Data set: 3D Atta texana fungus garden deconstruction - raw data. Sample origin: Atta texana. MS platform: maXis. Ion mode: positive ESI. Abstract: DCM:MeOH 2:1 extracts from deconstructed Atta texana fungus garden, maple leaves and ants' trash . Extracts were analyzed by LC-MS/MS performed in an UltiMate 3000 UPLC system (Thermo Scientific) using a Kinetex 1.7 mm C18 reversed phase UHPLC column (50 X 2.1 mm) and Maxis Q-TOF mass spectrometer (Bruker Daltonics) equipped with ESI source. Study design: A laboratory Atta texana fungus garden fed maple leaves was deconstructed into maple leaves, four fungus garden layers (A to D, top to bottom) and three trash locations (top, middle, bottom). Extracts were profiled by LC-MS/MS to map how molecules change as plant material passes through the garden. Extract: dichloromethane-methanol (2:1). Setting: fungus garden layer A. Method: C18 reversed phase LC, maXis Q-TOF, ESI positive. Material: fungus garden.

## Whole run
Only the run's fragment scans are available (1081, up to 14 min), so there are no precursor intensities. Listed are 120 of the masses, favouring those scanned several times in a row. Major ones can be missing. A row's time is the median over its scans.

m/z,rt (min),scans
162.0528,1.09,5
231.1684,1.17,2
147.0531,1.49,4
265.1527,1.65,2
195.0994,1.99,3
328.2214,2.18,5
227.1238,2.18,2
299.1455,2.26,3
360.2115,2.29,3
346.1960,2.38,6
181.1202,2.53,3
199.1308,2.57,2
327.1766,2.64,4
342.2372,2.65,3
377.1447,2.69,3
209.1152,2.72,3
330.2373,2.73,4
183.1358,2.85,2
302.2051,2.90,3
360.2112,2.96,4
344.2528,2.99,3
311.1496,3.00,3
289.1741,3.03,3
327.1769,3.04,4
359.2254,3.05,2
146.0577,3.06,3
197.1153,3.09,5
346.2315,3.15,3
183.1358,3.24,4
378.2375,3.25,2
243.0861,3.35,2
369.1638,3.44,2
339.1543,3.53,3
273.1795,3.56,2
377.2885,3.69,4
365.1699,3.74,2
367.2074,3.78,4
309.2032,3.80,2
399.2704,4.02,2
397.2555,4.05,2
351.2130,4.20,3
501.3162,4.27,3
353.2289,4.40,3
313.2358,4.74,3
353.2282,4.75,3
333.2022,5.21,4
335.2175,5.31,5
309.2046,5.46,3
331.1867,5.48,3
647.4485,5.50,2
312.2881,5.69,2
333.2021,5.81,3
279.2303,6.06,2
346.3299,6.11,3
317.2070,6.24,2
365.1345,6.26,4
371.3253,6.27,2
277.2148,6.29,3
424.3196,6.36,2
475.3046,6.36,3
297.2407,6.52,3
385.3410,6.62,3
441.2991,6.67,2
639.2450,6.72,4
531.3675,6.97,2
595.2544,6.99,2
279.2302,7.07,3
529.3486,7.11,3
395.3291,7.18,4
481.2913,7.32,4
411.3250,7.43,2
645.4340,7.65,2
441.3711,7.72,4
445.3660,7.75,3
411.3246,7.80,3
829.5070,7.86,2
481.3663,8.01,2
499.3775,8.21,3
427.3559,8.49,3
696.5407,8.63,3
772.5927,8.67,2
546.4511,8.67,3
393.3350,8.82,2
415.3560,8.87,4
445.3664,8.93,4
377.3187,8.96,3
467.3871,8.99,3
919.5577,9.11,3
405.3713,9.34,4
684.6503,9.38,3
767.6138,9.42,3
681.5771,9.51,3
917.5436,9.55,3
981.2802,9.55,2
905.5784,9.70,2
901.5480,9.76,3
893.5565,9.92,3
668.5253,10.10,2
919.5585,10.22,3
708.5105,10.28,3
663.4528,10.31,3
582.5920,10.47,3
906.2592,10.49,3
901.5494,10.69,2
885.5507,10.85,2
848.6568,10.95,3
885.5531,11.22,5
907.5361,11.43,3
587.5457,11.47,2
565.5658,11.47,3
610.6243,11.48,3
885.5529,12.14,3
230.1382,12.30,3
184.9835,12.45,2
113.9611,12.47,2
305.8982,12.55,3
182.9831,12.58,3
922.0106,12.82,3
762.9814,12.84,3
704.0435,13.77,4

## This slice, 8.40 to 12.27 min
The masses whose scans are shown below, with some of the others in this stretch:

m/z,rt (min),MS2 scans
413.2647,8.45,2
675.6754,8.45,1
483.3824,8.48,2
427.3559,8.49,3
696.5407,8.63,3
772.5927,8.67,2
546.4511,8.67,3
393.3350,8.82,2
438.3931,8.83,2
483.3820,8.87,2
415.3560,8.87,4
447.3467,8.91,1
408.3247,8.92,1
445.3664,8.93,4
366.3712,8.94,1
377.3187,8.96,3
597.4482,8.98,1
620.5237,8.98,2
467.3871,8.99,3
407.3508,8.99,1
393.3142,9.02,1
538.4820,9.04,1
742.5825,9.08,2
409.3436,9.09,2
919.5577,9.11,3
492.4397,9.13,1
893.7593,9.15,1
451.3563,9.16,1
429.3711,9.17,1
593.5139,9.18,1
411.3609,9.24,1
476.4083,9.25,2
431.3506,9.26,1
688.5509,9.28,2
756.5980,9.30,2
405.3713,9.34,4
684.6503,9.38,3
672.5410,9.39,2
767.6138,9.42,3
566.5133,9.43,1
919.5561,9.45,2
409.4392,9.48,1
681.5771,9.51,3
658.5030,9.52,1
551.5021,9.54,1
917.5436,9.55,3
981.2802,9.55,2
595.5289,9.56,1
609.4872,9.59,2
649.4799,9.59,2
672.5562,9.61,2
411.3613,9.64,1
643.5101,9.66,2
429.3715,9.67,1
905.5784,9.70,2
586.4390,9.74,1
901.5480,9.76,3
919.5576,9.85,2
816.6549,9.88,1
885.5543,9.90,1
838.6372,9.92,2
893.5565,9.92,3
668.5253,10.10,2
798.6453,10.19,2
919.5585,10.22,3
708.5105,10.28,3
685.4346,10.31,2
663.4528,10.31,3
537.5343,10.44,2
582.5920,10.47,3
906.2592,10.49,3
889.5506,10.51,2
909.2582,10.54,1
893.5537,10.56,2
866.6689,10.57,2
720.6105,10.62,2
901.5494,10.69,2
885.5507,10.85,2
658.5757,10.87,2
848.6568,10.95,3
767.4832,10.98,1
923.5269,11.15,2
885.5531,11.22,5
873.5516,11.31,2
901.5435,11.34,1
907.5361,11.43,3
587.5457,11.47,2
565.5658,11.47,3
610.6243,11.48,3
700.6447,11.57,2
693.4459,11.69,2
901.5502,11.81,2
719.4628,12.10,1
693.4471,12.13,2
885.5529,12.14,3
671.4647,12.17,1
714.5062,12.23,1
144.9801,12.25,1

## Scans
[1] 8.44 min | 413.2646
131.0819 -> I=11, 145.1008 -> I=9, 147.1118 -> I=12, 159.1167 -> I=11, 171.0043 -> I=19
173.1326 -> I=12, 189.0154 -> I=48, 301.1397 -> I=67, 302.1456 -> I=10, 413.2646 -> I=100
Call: Tentatively Diisooctyl phthalate, CC(C)CCCCCOC(=O)c1ccccc1C(=O)OCCCCCC(C)C or a related isomer (C24H38O4, [M+Na]+). Class: Benzene and substituted derivatives.
Peak formulas, by exact mass: 413.2646: C24H38NaO4+ precursor | 301.1397: C16H22NaO4+ | 189.0154: C8H6NaO4+ | 173.1326: C13H17+ | 159.1167: C12H15+ | 145.1008: C11H13+

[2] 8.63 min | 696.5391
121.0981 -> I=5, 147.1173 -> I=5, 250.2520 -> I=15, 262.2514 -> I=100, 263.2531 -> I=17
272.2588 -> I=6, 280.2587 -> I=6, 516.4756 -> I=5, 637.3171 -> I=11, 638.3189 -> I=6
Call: Ion C40H74NO8+, likely [M+H]+ of C40H73NO8; structure open.
Peak formulas, by exact mass: 516.4756: C34H62NO2+ | 272.2588: C16H34NO2+ | 262.2514: C18H32N+ | 250.2520: C17H32N+ | 147.1173: C11H15+

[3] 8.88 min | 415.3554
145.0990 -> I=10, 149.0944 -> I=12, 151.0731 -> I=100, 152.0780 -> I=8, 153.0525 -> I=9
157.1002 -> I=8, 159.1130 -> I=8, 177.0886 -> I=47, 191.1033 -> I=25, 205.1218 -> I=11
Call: Ion formula probably C28H47O2+. This scan alone may not settle the call. Some main peaks are unassigned, so the spectrum may be mixed.

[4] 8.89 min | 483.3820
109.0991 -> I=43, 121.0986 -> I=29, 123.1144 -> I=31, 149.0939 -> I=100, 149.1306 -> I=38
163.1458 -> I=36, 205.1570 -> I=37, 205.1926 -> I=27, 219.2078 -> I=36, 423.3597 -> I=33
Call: The ion is C32H51O3+. This scan alone may not settle the call. Some main peaks are unassigned, so the spectrum may be mixed.

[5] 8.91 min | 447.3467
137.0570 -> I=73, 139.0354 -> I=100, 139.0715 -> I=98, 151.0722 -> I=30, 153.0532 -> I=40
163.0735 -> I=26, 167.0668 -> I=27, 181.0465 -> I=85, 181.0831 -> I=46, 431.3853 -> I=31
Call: Ion formula probably C28H47O4+. This scan alone may not settle the call. Some main peaks are unassigned, so the spectrum may be mixed.

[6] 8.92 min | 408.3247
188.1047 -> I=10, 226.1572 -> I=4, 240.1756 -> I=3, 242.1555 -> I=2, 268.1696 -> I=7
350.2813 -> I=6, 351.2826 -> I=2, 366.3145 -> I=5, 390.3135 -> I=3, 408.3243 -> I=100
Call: Ion formula probably C28H42NO+. This scan alone may not settle the call.

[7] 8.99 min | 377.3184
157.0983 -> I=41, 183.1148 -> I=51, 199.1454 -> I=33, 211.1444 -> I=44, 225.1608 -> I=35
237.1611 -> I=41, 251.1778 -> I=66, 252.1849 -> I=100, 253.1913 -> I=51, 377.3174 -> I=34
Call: Ion formula probably C28H41+. This scan alone may not settle the call. Some main peaks are unassigned, so the spectrum may be mixed.

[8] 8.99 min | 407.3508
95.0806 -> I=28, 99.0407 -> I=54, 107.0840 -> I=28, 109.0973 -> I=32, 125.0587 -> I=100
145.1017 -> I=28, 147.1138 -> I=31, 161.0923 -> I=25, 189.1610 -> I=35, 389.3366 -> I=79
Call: Ion formula probably C26H47O3+. This scan alone may not settle the call. Some main peaks are unassigned, so the spectrum may be mixed.

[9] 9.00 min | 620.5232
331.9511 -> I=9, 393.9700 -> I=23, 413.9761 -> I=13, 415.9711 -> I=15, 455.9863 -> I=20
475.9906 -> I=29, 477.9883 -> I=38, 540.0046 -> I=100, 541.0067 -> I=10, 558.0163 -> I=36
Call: Ion formula probably C38H70NO5+. Some main peaks are unassigned, so the spectrum may be mixed.

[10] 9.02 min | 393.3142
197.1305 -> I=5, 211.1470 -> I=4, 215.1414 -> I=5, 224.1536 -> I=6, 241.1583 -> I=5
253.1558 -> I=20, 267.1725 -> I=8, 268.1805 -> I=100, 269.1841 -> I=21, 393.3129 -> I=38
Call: Ion formula probably C28H41O+. This scan alone may not settle the call.

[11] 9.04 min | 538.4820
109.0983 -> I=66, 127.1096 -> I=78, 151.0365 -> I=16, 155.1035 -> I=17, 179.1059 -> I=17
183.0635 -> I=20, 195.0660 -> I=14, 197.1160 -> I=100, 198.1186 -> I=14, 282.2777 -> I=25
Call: Ion formula probably C33H64NO4+.

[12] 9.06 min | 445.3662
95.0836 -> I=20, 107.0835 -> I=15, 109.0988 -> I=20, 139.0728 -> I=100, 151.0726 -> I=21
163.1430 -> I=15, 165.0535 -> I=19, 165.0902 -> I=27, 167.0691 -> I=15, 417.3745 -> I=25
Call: Ion formula probably C29H49O3+. This scan alone may not settle the call. Some main peaks are unassigned, so the spectrum may be mixed.

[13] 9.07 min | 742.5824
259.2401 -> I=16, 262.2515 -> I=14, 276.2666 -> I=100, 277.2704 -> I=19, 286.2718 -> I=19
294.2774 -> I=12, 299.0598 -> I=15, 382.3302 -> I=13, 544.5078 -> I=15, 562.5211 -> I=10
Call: The ion is C42H80NO9+.

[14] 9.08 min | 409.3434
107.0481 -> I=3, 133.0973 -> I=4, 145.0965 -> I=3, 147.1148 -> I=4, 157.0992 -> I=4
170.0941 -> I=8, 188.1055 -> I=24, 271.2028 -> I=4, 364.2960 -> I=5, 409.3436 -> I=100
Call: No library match. No confident formula. Low-mass fragments fit 145.0965 C6H13N2O2+.

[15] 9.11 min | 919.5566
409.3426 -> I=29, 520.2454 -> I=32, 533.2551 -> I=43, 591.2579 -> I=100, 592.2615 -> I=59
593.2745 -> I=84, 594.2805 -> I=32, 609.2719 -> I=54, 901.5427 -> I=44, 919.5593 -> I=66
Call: Ion C55H75N4O8+, likely [M+H]+ of C55H74N4O8; structure open.
Peak formulas, by exact mass: 919.5593: C55H75N4O8+ precursor | 901.5427: C55H73N4O7+ loss of H2O | 609.2719: C35H37N4O6+ | 593.2745: C35H37N4O5+ | 591.2579: C35H35N4O5+ | 409.3426: C24H45N2O3+

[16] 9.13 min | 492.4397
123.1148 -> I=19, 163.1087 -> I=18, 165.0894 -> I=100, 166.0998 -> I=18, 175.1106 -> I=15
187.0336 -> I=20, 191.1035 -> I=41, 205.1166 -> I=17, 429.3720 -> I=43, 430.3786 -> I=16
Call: Ion formula probably C31H58NO3+.

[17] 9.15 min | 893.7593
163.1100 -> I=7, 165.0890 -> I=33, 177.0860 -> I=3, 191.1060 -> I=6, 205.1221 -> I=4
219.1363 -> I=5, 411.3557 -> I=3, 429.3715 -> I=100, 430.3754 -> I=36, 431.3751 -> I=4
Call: Ion formula probably C58H101O6+. This scan alone may not settle the call.
Peak formulas, by exact mass: 429.3715: C29H49O2+ | 191.1060: C12H15O2+

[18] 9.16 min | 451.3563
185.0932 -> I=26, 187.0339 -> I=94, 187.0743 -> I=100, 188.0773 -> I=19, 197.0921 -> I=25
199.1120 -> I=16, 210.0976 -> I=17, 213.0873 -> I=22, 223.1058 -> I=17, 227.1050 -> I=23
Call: Ion formula probably C31H47O2+. Some main peaks are unassigned, so the spectrum may be mixed.

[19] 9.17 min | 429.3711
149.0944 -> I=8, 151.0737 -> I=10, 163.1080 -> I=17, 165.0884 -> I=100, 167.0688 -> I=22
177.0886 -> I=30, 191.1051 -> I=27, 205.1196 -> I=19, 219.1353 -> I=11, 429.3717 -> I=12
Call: Ion formula probably C29H49O2+. This scan alone may not settle the call. Some main peaks are unassigned, so the spectrum may be mixed.

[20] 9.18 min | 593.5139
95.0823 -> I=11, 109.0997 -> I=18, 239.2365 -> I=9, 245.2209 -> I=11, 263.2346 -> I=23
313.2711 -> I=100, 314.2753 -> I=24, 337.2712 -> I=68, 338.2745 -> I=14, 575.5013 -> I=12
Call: The ion is C37H69O5+. This scan alone may not settle the call.

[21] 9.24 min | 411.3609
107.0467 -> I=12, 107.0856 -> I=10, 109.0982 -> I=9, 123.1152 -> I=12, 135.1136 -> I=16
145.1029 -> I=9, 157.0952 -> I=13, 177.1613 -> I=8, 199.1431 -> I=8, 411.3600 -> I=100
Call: Ion formula probably C29H47O+.

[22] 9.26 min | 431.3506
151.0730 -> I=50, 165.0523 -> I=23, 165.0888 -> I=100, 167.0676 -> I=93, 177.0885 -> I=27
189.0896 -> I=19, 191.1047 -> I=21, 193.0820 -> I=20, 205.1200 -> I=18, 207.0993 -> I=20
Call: Ion formula probably C28H47O3+. This scan alone may not settle the call. Some main peaks are unassigned, so the spectrum may be mixed.

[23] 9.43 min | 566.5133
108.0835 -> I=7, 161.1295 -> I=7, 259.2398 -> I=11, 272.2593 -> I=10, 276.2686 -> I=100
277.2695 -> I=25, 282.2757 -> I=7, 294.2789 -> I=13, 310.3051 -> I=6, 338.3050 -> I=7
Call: Ion formula probably C35H68NO4+. This scan alone may not settle the call.
Peak formulas, by exact mass: 338.3050: C21H40NO2+ | 294.2789: C19H36NO+ | 276.2686: C19H34N+ | 272.2593: C16H34NO2+

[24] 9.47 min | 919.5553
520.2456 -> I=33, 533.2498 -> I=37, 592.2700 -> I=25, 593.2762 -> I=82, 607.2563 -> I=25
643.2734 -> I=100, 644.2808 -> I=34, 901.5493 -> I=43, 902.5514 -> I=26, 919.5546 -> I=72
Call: Ion C55H75N4O8+, likely [M+H]+ of C55H74N4O8; structure open. This scan alone may not settle the call.
Peak formulas, by exact mass: 919.5546: C55H75N4O8+ precursor | 902.5514: C55H74N4O7+• | 901.5493: C55H73N4O7+ loss of H2O | 644.2808: C35H40N4O8+• | 643.2734: C35H39N4O8+ | 607.2563: C35H35N4O6+ | 593.2762: C35H37N4O5+ | 592.2700: C37H38NO6+ | 533.2498: C30H35N3O6+•

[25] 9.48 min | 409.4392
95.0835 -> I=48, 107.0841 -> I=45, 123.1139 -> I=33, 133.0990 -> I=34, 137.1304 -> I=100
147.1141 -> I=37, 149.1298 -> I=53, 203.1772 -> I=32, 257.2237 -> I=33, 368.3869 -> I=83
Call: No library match. No confident formula.

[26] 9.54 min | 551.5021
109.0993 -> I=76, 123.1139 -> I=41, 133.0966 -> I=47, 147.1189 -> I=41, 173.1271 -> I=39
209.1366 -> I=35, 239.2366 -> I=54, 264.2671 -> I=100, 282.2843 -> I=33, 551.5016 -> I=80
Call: Ion formula probably C35H67O4+.

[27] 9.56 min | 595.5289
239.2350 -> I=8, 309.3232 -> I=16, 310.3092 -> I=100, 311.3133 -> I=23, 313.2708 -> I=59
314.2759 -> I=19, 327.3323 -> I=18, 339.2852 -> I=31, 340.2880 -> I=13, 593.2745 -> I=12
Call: The ion is C37H71O5+. This scan alone may not settle the call. Some main peaks are unassigned, so the spectrum may be mixed.

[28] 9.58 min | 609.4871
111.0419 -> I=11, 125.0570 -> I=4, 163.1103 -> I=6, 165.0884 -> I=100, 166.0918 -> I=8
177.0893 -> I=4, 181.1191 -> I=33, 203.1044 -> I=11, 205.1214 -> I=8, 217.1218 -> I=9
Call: Ion formula probably C40H65O4+. This scan alone may not settle the call. Some main peaks are unassigned, so the spectrum may be mixed.

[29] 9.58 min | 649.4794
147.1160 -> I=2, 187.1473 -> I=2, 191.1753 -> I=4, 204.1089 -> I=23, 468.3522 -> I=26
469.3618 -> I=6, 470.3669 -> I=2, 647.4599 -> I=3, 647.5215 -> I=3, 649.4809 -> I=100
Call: Ion formula probably C40H66NaO5+. Another ion of the same compound would help confirm this.

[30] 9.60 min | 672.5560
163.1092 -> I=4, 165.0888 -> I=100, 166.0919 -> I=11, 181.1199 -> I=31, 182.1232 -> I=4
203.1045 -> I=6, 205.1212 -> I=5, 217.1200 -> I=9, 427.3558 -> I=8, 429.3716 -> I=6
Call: Ion formula probably C42H74NO5+. This scan alone may not settle the call. Some main peaks are unassigned, so the spectrum may be mixed.

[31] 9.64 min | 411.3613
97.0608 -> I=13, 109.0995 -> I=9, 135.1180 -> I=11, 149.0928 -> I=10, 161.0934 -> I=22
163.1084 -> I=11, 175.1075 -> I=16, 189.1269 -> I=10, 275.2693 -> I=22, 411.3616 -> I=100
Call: The ion is C29H47O+. This scan alone may not settle the call.

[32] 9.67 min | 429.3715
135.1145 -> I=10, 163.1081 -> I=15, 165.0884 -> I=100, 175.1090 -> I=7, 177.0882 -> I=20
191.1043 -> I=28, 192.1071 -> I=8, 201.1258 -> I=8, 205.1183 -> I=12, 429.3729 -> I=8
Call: The ion is C29H49O2+. This scan alone may not settle the call. Some main peaks are unassigned, so the spectrum may be mixed.

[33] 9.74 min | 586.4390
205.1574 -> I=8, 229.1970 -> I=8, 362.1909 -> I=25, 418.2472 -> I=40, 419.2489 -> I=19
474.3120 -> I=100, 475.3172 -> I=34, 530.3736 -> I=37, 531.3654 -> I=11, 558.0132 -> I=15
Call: Ion formula probably C36H61NO3P+. This scan alone may not settle the call.

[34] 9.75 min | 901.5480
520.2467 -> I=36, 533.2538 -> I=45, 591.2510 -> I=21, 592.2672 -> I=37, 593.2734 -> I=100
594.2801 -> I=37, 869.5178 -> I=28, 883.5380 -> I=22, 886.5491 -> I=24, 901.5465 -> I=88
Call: Ion formula probably C55H73N4O7+. This scan alone may not settle the call.
Peak formulas, by exact mass: 901.5465: C55H73N4O7+ precursor | 883.5380: C55H71N4O6+ loss of H2O | 869.5178: C54H69N4O6+ loss of CH4O | 594.2801: C35H38N4O5+• | 593.2734: C35H37N4O5+ | 592.2672: C37H38NO6+ | 591.2510: C36H35N2O6+ | 520.2467: C34H34NO4+

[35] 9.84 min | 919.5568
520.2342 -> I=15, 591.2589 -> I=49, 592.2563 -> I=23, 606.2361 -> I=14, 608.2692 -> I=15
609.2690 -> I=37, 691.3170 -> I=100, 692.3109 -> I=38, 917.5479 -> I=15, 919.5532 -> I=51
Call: Ion formula probably C55H75N4O8+. This scan alone may not settle the call.
Peak formulas, by exact mass: 692.3109: C41H44N2O8+• | 691.3170: C42H45NO8+• | 609.2690: C35H37N4O6+ | 606.2361: C36H34N2O7+• | 592.2563: C36H36N2O6+• | 591.2589: C35H35N4O5+ | 520.2342: C30H34NO7+

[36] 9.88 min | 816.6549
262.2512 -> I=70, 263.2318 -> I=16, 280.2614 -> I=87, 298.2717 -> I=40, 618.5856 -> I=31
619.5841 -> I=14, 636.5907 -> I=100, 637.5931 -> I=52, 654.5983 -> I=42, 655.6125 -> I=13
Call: The ion is C46H90NO10+. This scan alone may not settle the call.

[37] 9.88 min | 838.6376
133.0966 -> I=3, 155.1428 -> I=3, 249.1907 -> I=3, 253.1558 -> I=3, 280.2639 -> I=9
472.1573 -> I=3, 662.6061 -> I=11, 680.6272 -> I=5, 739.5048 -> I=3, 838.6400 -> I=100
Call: A weak lead: HexCer 40:1;O4, C46H89NO10, [M+Na]+.
Peak formulas, by exact mass: 838.6400: C46H89NNaO10+ precursor | 662.6061: C40H81NNaO4+ | 280.2639: C18H34NO+ | 155.1428: C10H19O+

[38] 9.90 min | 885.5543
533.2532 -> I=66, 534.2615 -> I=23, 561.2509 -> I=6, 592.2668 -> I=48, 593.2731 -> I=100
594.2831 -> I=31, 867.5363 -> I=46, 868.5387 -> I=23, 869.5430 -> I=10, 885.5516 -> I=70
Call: Ion formula probably C55H73N4O6+. This scan alone may not settle the call.
Peak formulas, by exact mass: 885.5516: C55H73N4O6+ precursor | 594.2831: C37H40NO6+ | 593.2731: C35H37N4O5+ | 592.2668: C37H38NO6+ | 561.2509: C34H33N4O4+ | 533.2532: C33H33N4O3+

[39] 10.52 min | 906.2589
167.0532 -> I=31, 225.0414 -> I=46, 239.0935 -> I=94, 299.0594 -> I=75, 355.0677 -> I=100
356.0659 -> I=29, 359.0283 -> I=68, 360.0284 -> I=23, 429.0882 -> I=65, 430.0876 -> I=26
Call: Reads as siloxane background ion.

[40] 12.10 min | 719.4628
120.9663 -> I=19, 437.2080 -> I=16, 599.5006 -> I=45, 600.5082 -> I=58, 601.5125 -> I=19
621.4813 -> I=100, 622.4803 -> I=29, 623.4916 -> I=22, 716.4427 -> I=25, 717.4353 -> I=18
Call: Ion formula probably C39H69NaO8P+.

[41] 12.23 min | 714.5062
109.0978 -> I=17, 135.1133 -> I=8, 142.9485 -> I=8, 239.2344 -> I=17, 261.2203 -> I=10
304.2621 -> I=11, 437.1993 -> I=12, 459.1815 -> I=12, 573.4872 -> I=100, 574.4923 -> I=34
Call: [M+H]+ of PE 34:3, C39H72NO8P (rule-based lipid annotation). Only the total of carbons and double bonds is known.
Peak formulas, by exact mass: 573.4872: C37H65O4+ | 304.2621: C20H34NO+ | 261.2203: C18H29O+

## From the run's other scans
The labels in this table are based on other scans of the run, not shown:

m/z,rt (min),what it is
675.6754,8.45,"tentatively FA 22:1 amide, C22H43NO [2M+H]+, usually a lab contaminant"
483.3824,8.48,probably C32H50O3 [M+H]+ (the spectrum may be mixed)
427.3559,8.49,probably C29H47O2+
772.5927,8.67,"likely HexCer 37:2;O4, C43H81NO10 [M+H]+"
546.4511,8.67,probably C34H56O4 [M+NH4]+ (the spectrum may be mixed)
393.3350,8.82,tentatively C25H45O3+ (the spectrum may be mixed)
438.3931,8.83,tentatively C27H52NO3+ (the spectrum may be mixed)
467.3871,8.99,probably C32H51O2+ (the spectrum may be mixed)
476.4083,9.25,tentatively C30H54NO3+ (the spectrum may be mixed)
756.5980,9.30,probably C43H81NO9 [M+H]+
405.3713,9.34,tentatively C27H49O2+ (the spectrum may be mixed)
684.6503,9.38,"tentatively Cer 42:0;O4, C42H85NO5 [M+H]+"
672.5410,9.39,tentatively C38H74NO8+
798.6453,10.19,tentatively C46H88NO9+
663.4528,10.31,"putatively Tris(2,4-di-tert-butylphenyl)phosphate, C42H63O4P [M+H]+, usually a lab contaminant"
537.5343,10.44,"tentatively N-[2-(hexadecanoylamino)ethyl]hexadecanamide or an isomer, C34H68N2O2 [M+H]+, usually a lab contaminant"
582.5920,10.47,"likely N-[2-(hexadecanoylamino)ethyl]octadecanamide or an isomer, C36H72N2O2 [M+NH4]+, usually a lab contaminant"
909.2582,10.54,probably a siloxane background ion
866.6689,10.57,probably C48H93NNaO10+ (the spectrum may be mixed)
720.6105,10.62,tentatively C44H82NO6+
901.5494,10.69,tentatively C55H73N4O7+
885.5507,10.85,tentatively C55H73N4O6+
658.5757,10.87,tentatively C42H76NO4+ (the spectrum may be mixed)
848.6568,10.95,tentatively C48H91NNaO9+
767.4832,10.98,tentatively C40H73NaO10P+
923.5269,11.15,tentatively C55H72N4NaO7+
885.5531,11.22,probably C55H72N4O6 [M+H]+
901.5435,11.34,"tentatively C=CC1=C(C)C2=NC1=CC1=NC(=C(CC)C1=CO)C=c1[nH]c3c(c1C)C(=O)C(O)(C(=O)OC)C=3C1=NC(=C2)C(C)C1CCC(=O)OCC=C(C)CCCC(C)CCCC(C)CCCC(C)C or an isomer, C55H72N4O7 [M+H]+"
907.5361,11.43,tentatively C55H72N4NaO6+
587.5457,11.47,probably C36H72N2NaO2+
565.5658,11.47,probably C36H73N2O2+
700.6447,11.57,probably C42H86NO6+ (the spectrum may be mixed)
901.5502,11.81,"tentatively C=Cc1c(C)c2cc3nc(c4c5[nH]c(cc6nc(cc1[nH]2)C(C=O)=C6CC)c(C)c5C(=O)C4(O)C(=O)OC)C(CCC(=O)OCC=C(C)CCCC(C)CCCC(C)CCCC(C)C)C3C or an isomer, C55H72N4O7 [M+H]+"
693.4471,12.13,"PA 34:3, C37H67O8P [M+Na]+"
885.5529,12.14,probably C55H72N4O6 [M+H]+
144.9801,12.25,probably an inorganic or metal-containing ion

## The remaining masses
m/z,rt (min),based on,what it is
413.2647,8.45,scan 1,"tentatively Diisooctyl phthalate or an isomer, C24H38O4 [M+Na]+, usually a lab contaminant"
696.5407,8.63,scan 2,probably C40H73NO8 [M+H]+
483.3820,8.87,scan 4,probably C32H51O3+ (the spectrum may be mixed)
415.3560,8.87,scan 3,tentatively C28H47O2+ (the spectrum may be mixed)
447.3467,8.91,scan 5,tentatively C28H47O4+ (the spectrum may be mixed)
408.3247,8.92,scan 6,tentatively C28H42NO+
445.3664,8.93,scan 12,tentatively C29H49O3+ (the spectrum may be mixed)
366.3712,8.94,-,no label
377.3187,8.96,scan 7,tentatively C28H41+ (the spectrum may be mixed)
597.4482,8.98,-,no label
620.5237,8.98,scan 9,tentatively C38H70NO5+ (the spectrum may be mixed)
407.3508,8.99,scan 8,tentatively C26H47O3+ (the spectrum may be mixed)
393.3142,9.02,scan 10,tentatively C28H41O+
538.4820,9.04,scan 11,tentatively C33H64NO4+
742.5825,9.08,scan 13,probably C42H80NO9+
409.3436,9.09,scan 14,no label
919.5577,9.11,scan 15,probably C55H74N4O8 [M+H]+
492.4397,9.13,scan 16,tentatively C31H58NO3+
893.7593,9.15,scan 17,tentatively C58H101O6+
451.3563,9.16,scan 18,tentatively C31H47O2+ (the spectrum may be mixed)
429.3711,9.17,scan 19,tentatively C29H49O2+ (the spectrum may be mixed)
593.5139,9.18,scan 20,probably C37H69O5+
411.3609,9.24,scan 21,tentatively C29H47O+
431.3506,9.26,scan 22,tentatively C28H47O3+ (the spectrum may be mixed)
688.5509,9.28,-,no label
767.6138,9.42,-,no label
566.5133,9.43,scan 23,tentatively C35H68NO4+
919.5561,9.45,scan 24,probably C55H74N4O8 [M+H]+
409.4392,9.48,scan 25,no label
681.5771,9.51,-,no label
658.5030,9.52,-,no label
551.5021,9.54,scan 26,tentatively C35H67O4+
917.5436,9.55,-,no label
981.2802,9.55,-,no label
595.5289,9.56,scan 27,probably C37H71O5+ (the spectrum may be mixed)
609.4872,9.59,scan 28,tentatively C40H65O4+ (the spectrum may be mixed)
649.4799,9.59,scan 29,tentatively C40H66NaO5+
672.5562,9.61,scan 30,tentatively C42H74NO5+ (the spectrum may be mixed)
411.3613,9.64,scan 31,probably C29H47O+
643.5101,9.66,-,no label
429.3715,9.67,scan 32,probably C29H49O2+ (the spectrum may be mixed)
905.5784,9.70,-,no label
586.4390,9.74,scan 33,tentatively C36H61NO3P+
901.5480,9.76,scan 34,tentatively C55H73N4O7+
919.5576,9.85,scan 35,tentatively C55H75N4O8+
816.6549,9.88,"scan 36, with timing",probably [M+H]+ of the molecule that gives 838.6372 (tentatively HexCer 40:1;O4)
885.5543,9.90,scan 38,tentatively C55H73N4O6+
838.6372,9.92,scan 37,"tentatively HexCer 40:1;O4, C46H89NO10 [M+Na]+"
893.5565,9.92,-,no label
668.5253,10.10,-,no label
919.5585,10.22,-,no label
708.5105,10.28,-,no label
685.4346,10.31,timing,"probably [M+Na]+ of the molecule that gives 663.4528 (putatively Tris(2,4-di-tert-butylphenyl)phosphate), usually a lab contaminant"
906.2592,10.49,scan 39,probably a siloxane background ion
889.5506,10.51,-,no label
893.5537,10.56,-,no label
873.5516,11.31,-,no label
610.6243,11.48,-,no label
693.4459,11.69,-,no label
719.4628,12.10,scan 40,tentatively C39H69NaO8P+
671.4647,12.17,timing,probably [M+H]+ of the molecule that gives 693.4471 (PA 34:3)
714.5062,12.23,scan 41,"PE 34:3, C39H72NO8P [M+H]+"

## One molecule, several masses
- At 9.92 min, 2 masses probably come from one molecule, tentatively HexCer 40:1;O4 (C46H89NO10): 838.6372 [M+Na]+ and 816.6549 [M+H]+.
- At 10.31 min, 2 masses probably come from one molecule, putatively Tris(2,4-di-tert-butylphenyl)phosphate (C42H63O4P), usually a lab contaminant: 663.4528 [M+H]+ and 685.4346 [M+Na]+.
- At 12.13 min, 2 masses probably come from one molecule, PA 34:3 (C37H67O8P): 693.4471 [M+Na]+ and 671.4647 [M+H]+.